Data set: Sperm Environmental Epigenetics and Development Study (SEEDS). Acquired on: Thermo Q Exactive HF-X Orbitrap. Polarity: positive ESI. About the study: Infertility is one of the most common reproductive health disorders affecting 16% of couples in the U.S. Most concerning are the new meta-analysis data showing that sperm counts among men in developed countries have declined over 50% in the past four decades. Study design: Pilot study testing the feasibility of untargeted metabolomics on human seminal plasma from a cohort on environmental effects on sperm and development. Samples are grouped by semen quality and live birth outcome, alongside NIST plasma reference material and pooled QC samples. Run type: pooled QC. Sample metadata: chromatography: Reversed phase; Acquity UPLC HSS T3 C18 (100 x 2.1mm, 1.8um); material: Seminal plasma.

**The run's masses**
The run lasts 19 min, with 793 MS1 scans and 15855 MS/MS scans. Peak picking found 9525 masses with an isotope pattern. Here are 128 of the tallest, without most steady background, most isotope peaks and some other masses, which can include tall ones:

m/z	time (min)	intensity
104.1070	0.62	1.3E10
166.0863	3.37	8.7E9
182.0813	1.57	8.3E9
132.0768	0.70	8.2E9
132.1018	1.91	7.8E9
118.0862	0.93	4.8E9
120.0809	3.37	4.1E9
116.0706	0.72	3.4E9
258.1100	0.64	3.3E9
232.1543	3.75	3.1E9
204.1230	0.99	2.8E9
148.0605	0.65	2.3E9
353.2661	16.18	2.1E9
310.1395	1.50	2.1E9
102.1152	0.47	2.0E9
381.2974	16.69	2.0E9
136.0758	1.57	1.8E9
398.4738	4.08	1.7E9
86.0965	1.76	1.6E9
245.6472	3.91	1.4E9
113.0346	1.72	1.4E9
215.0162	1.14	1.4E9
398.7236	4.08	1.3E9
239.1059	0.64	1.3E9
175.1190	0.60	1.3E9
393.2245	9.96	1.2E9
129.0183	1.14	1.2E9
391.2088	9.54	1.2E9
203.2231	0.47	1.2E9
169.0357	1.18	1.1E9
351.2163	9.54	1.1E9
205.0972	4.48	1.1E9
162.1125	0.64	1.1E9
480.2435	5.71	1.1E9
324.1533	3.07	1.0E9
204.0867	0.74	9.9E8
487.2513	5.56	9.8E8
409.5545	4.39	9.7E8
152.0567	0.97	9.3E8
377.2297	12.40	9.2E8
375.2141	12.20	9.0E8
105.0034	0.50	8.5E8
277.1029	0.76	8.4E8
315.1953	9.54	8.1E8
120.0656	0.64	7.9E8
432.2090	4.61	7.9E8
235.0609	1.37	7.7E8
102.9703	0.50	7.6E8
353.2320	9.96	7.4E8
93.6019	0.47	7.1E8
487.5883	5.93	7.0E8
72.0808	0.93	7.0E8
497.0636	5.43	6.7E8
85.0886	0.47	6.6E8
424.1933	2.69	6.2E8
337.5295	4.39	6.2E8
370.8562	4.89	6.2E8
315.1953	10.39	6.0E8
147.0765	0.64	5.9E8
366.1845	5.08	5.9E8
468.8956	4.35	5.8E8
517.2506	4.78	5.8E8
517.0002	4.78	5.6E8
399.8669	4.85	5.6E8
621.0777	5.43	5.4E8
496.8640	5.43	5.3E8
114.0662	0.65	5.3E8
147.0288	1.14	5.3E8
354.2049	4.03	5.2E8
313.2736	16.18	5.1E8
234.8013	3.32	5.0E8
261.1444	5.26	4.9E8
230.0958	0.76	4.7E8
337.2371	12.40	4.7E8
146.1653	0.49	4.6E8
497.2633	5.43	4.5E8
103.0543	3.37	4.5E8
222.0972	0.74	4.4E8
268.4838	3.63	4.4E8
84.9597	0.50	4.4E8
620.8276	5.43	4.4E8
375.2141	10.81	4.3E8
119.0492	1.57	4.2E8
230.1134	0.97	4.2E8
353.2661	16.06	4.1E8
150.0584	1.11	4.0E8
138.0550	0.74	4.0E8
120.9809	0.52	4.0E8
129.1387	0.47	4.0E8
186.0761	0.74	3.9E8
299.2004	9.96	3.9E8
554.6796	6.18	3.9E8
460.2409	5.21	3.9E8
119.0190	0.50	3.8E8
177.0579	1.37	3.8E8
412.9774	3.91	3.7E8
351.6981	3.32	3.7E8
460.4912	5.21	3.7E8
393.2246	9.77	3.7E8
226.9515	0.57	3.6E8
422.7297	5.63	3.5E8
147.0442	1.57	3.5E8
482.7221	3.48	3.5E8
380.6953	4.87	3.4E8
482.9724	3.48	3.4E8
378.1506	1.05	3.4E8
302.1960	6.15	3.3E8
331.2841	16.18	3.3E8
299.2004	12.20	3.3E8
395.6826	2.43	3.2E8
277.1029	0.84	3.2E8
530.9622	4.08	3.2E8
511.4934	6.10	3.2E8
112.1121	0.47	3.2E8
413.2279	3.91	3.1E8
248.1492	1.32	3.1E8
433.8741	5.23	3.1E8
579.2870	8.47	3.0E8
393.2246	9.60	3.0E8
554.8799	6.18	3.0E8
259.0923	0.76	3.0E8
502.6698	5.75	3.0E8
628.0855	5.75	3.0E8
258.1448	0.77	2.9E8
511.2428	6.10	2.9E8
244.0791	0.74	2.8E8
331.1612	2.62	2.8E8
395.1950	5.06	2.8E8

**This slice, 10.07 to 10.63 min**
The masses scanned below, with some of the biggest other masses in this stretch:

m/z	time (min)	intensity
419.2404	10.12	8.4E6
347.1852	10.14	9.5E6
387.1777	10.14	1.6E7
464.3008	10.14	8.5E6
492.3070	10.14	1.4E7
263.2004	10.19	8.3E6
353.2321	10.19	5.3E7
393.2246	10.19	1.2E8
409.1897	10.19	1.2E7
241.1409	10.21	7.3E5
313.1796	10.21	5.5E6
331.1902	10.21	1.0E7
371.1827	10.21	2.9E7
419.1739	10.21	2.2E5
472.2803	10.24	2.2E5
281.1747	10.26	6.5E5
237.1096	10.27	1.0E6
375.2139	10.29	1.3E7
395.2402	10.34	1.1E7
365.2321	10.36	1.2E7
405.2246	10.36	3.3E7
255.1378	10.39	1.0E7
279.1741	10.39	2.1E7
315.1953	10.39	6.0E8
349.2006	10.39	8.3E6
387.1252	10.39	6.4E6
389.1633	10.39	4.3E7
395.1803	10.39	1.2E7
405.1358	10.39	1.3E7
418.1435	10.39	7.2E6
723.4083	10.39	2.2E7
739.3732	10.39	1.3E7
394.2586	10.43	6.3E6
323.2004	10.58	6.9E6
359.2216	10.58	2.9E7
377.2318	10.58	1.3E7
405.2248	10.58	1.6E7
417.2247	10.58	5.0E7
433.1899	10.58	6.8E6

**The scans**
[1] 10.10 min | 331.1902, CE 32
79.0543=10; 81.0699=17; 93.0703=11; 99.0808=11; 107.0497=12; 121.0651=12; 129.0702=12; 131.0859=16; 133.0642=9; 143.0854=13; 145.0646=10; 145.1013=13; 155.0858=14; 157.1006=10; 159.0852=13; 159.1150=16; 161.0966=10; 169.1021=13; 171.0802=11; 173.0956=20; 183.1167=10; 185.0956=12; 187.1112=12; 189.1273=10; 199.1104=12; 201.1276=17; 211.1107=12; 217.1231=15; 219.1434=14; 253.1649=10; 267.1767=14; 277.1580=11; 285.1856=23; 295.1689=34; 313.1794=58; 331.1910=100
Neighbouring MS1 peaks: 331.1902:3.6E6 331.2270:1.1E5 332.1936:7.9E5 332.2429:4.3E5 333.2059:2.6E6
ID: Composition C20H27O4+; not identified further.
Annotated peaks:
79.0543 C6H7+
81.0699 C6H9+
93.0703 C7H9+
99.0808 C6H11O+
107.0497 C7H7O+
121.0651 C8H9O+
129.0702 C10H9+
131.0859 C10H11+
133.0642 C9H9O+
143.0854 C11H11+
145.0646 C10H9O+
145.1013 C11H13+
155.0858 C12H11+
157.1006 C12H13+
161.0966 C11H13O+
169.1021 C13H13+
171.0802 C12H11O+
173.0956 C12H13O+
183.1167 C14H15+
185.0956 C13H13O+
187.1112 C13H15O+
189.1273 C13H17O+
201.1276 C14H17O+
217.1231 C14H17O2+
277.1580 C20H21O+ (loss of 3 H2O)
285.1856 C19H25O2+ (loss of CH2O2)
295.1689 C20H23O2+ (loss of 2 H2O)
313.1794 C20H25O3+ (loss of H2O)
331.1910 C20H27O4+ precursor

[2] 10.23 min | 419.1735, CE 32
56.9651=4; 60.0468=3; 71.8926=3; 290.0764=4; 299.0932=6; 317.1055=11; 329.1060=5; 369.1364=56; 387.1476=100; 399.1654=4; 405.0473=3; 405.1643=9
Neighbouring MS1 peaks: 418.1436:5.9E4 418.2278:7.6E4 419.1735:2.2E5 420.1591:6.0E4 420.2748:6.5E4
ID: Losses from the precursor: CH4O to 387.1476. Tentative formulas, best first: C21H28N2O5P+ 0.40.

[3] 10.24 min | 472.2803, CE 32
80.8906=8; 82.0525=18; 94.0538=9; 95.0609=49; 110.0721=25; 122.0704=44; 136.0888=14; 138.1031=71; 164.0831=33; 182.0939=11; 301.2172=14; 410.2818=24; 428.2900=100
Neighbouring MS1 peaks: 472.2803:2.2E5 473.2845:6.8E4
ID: Losses from the precursor: CO2 to 428.2900. Low-mass fragments fit 138.1031 C7H12N3+, 95.0609 C5H7N2+. Tentative formulas, best first: C26H38N3O5+ 0.33.

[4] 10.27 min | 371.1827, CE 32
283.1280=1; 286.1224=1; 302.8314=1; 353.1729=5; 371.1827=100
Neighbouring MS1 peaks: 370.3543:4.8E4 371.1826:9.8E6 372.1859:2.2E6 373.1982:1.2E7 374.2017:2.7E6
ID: Likely formula C20H28O5 ([M+Na]+, ion C20H28NaO5+). A better scan would help confirm this.
Annotated peaks:
353.1729 C20H26NaO4+ (loss of H2O)
371.1827 C20H28NaO5+ precursor
Structure candidates for C20H28O5 [M+Na]+, most likely first:
Isocohumulone, CC(C)=CCC(=O)C1(O)C(O)=C(C(=O)C(C)C)C(=O)C1CC=C(C)C: 0.18
C=C(C)C1CC2(O)C(CC3C(=O)C(C(=O)C(C)C)=C(O)C32O)C1(C)C: 0.09
not listed: 0.73

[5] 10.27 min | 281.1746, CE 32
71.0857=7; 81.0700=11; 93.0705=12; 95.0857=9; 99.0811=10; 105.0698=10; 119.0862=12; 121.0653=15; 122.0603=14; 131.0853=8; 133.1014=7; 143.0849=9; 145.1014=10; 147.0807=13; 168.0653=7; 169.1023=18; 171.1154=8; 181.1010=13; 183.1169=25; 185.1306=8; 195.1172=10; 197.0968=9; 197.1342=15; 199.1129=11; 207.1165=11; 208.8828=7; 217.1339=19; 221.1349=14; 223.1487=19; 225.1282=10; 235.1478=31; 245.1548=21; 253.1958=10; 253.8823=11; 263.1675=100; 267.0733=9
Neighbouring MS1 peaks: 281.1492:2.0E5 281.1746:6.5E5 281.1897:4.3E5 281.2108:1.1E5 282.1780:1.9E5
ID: Likely formula C16H24O4 ([M+H]+, ion C16H25O4+). The spectrum may be mixed.

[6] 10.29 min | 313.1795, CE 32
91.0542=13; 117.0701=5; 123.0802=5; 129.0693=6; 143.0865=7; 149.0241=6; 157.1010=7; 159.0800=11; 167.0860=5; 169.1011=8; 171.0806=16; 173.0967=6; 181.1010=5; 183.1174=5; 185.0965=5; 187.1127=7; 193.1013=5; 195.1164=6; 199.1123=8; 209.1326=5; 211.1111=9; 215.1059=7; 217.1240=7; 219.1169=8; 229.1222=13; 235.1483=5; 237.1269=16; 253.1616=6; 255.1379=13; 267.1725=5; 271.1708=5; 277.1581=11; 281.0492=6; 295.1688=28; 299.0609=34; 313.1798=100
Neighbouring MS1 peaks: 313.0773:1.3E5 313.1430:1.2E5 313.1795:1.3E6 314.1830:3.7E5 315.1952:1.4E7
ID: Appears at about the same time as scan 1, which has this ion among its fragments, so it may be a piece formed before the scan. Without that clue: Losses from the precursor: H2O to 295.1688, 2 H2O to 277.1581. Low-mass fragments fit 169.1011 C13H13+, 157.1010 C12H13+, 123.0802 C8H11O+, 117.0701 C9H9+, 91.0542 C7H7+.

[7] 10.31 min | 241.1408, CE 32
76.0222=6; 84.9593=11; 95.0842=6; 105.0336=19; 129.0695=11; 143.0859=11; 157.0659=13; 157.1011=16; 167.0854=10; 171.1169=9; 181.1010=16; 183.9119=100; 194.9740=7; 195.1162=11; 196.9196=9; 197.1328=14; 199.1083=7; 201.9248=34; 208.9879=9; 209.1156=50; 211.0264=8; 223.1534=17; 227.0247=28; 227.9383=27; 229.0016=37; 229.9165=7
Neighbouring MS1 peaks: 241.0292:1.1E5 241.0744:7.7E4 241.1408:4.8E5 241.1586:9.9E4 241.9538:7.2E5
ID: Losses from the precursor: CH4O to 209.1156.

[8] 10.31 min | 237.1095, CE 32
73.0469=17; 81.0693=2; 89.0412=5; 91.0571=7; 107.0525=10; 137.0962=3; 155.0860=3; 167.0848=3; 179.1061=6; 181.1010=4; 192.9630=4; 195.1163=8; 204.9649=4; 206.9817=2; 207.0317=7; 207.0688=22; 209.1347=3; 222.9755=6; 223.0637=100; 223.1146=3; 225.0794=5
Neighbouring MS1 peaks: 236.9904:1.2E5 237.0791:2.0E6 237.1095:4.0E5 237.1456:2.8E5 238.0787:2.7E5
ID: Likely siloxane background ion. The spectrum may be mixed.

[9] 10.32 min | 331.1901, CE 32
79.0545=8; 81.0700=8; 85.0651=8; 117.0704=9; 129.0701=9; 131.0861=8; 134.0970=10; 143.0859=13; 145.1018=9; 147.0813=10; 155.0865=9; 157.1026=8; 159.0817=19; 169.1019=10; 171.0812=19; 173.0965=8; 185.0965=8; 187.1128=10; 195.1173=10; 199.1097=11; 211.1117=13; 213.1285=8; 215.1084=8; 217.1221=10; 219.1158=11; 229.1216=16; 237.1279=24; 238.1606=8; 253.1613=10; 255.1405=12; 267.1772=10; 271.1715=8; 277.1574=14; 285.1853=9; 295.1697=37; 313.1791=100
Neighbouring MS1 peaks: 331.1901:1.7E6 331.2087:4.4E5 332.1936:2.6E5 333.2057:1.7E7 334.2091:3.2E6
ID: Composition C20H27O4+; not identified further.
Annotated peaks:
79.0545 C6H7+
81.0700 C6H9+
85.0651 C5H9O+
117.0704 C9H9+
129.0701 C10H9+
131.0861 C10H11+
143.0859 C11H11+
145.1018 C11H13+
147.0813 C10H11O+
155.0865 C12H11+
169.1019 C13H13+
171.0812 C12H11O+
173.0965 C12H13O+
185.0965 C13H13O+
187.1128 C13H15O+
195.1173 C15H15+
211.1117 C15H15O+
213.1285 C15H17O+
217.1221 C14H17O2+
229.1216 C15H17O2+
237.1279 C17H17O+
285.1853 C19H25O2+ (loss of CH2O2)
295.1697 C20H23O2+ (loss of 2 H2O)
313.1791 C20H25O3+ (loss of H2O)

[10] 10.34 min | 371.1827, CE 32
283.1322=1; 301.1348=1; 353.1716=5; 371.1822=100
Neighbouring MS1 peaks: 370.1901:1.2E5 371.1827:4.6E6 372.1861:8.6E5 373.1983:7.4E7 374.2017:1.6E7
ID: Likely formula C20H28O5 ([M+Na]+, ion C20H28NaO5+).
Annotated peaks:
283.1322 C18H19O3+
353.1716 C20H26NaO4+ (loss of H2O)
371.1822 C20H28NaO5+ precursor
Structure candidates for C20H28O5 [M+Na]+, most likely first:
Isocohumulone, CC(C)=CCC(=O)C1(O)C(O)=C(C(=O)C(C)C)C(=O)C1CC=C(C)C: 0.25
C=C(C)C1CC2(O)C(CC3C(=O)C(C(=O)C(C)C)=C(O)C32O)C1(C)C: 0.13
not listed: 0.62

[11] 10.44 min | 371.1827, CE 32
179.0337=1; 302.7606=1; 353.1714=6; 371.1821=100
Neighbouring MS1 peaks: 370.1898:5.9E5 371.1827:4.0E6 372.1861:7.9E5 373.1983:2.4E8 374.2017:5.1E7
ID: Composition C20H28NaO5+; not identified further.
Annotated peaks:
179.0337 C9H7O4+
353.1714 C20H26NaO4+ (loss of H2O)
371.1821 C20H28NaO5+ precursor

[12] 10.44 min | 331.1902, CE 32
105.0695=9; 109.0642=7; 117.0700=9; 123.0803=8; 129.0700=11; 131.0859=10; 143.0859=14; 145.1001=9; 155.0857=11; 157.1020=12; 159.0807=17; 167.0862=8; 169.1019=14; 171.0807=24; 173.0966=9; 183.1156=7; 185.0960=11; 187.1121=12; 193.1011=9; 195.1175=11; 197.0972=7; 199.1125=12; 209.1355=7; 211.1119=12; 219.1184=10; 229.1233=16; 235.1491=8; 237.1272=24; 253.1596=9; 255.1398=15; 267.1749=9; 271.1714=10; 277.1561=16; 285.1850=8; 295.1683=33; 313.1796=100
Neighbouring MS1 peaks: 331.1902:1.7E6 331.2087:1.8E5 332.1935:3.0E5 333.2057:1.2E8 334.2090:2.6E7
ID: Composition C20H27O4+; not identified further.
Annotated peaks:
105.0695 C8H9+
109.0642 C7H9O+
117.0700 C9H9+
123.0803 C8H11O+
129.0700 C10H9+
131.0859 C10H11+
143.0859 C11H11+
155.0857 C12H11+
157.1020 C12H13+
159.0807 C11H11O+
167.0862 C13H11+
169.1019 C13H13+
171.0807 C12H11O+
173.0966 C12H13O+
185.0960 C13H13O+
187.1121 C13H15O+
195.1175 C15H15+
197.0972 C14H13O+
199.1125 C14H15O+
211.1119 C15H15O+
229.1233 C15H17O2+
235.1491 C18H19+
237.1272 C17H17O+
253.1596 C18H21O+ (loss of C2H6O3)
267.1749 C19H23O+ (loss of CH2O2 + H2O)
285.1850 C19H25O2+ (loss of CH2O2)
313.1796 C20H25O3+ (loss of H2O)

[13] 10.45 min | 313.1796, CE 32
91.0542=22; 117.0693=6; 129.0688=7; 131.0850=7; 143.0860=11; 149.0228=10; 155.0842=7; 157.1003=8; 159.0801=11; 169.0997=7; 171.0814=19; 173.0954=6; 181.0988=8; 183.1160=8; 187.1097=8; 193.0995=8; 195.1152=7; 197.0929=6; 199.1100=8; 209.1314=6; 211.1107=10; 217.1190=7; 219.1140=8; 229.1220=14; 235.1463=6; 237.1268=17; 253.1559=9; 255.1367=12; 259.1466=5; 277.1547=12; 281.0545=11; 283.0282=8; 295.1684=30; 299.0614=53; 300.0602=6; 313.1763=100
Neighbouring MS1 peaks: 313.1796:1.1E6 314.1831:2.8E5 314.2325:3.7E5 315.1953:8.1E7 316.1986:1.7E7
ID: This mass peaks at the same time as that of scan 1, whose fragments include this mass, so it may be a piece broken off in the ion source. Without that clue: Losses from the precursor: H2O to 295.1684. Low-mass fragments fit 143.0860 C11H11+, 91.0542 C7H7+.

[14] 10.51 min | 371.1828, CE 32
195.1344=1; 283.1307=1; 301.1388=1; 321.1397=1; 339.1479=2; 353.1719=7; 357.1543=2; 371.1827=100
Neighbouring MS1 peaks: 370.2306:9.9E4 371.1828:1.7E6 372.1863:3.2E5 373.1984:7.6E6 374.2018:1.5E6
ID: Composition C20H28NaO5+; not identified further. A better scan would help confirm this.
Annotated peaks:
283.1307 C16H20NaO3+ (loss of C4H8O2)
353.1719 C20H26NaO4+ (loss of H2O)
371.1827 C20H28NaO5+ precursor

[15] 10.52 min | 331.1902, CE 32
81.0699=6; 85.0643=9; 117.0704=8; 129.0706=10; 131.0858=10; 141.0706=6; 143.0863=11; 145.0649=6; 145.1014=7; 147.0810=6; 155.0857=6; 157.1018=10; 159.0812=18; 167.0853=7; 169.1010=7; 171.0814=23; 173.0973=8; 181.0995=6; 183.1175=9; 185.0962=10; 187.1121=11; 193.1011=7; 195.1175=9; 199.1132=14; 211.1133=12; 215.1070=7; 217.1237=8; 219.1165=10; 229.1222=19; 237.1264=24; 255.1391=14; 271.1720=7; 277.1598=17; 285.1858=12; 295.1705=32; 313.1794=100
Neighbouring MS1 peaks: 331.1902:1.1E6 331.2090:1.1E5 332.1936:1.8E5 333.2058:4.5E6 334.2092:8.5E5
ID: Composition C20H27O4+; not identified further.
Annotated peaks:
81.0699 C6H9+
85.0643 C5H9O+
117.0704 C9H9+
129.0706 C10H9+
131.0858 C10H11+
141.0706 C11H9+
143.0863 C11H11+
145.0649 C10H9O+
145.1014 C11H13+
147.0810 C10H11O+
155.0857 C12H11+
157.1018 C12H13+
159.0812 C11H11O+
167.0853 C13H11+
169.1010 C13H13+
171.0814 C12H11O+
183.1175 C14H15+
185.0962 C13H13O+
187.1121 C13H15O+
195.1175 C15H15+
215.1070 C14H15O2+
219.1165 C17H15+
229.1222 C15H17O2+
255.1391 C17H19O2+ (loss of C3H8O2)
277.1598 C20H21O+ (loss of 3 H2O)
285.1858 C19H25O2+ (loss of CH2O2)
295.1705 C20H23O2+ (loss of 2 H2O)
313.1794 C20H25O3+ (loss of H2O)

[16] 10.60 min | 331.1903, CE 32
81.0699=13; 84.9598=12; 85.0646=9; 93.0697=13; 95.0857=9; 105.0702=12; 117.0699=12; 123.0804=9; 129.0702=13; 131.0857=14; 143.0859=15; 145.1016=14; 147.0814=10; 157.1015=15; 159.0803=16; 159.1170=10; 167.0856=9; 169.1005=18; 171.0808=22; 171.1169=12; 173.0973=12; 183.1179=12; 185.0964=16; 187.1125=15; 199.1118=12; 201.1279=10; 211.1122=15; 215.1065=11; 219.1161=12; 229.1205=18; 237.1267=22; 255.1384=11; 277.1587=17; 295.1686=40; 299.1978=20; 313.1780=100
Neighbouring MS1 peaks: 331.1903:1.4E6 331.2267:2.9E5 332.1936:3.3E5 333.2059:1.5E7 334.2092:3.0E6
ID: Composition C20H27O4+; not identified further.
Annotated peaks:
81.0699 C6H9+
85.0646 C5H9O+
93.0697 C7H9+
95.0857 C7H11+
105.0702 C8H9+
117.0699 C9H9+
123.0804 C8H11O+
129.0702 C10H9+
131.0857 C10H11+
143.0859 C11H11+
145.1016 C11H13+
147.0814 C10H11O+
157.1015 C12H13+
159.0803 C11H11O+
159.1170 C12H15+
167.0856 C13H11+
169.1005 C13H13+
171.0808 C12H11O+
171.1169 C13H15+
183.1179 C14H15+
185.0964 C13H13O+
187.1125 C13H15O+
199.1118 C14H15O+
201.1279 C14H17O+
211.1122 C15H15O+
215.1065 C14H15O2+
219.1161 C17H15+
237.1267 C17H17O+
255.1384 C17H19O2+ (loss of C3H8O2)
277.1587 C20H21O+ (loss of 3 H2O)
295.1686 C20H23O2+ (loss of 2 H2O)

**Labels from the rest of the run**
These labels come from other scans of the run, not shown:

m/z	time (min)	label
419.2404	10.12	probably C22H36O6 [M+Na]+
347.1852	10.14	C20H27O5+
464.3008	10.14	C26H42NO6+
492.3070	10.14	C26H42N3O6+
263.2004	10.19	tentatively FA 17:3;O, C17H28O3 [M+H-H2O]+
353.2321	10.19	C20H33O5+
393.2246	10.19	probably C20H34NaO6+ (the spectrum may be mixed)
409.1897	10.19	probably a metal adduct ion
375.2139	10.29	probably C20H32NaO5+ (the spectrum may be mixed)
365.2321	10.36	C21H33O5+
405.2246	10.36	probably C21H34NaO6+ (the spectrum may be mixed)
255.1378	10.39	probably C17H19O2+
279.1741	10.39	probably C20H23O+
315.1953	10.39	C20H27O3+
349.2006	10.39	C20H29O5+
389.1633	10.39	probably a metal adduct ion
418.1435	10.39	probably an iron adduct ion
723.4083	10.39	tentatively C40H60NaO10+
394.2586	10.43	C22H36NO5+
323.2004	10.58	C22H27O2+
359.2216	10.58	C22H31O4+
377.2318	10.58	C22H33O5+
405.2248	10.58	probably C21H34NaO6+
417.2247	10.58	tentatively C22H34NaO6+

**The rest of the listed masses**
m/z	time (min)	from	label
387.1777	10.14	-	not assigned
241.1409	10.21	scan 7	not assigned
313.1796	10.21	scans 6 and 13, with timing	probably an in-source fragment of the molecule that gives 331.1902 (C20H27O4+)
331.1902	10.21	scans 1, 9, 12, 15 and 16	C20H27O4+
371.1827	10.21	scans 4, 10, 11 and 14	probably C20H28O5 [M+Na]+
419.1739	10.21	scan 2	not assigned
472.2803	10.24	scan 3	not assigned
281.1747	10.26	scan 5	probably C16H24O4 [M+H]+ (the spectrum may be mixed)
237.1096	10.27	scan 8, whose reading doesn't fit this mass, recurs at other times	not assigned (perhaps background, or a peak's tail)
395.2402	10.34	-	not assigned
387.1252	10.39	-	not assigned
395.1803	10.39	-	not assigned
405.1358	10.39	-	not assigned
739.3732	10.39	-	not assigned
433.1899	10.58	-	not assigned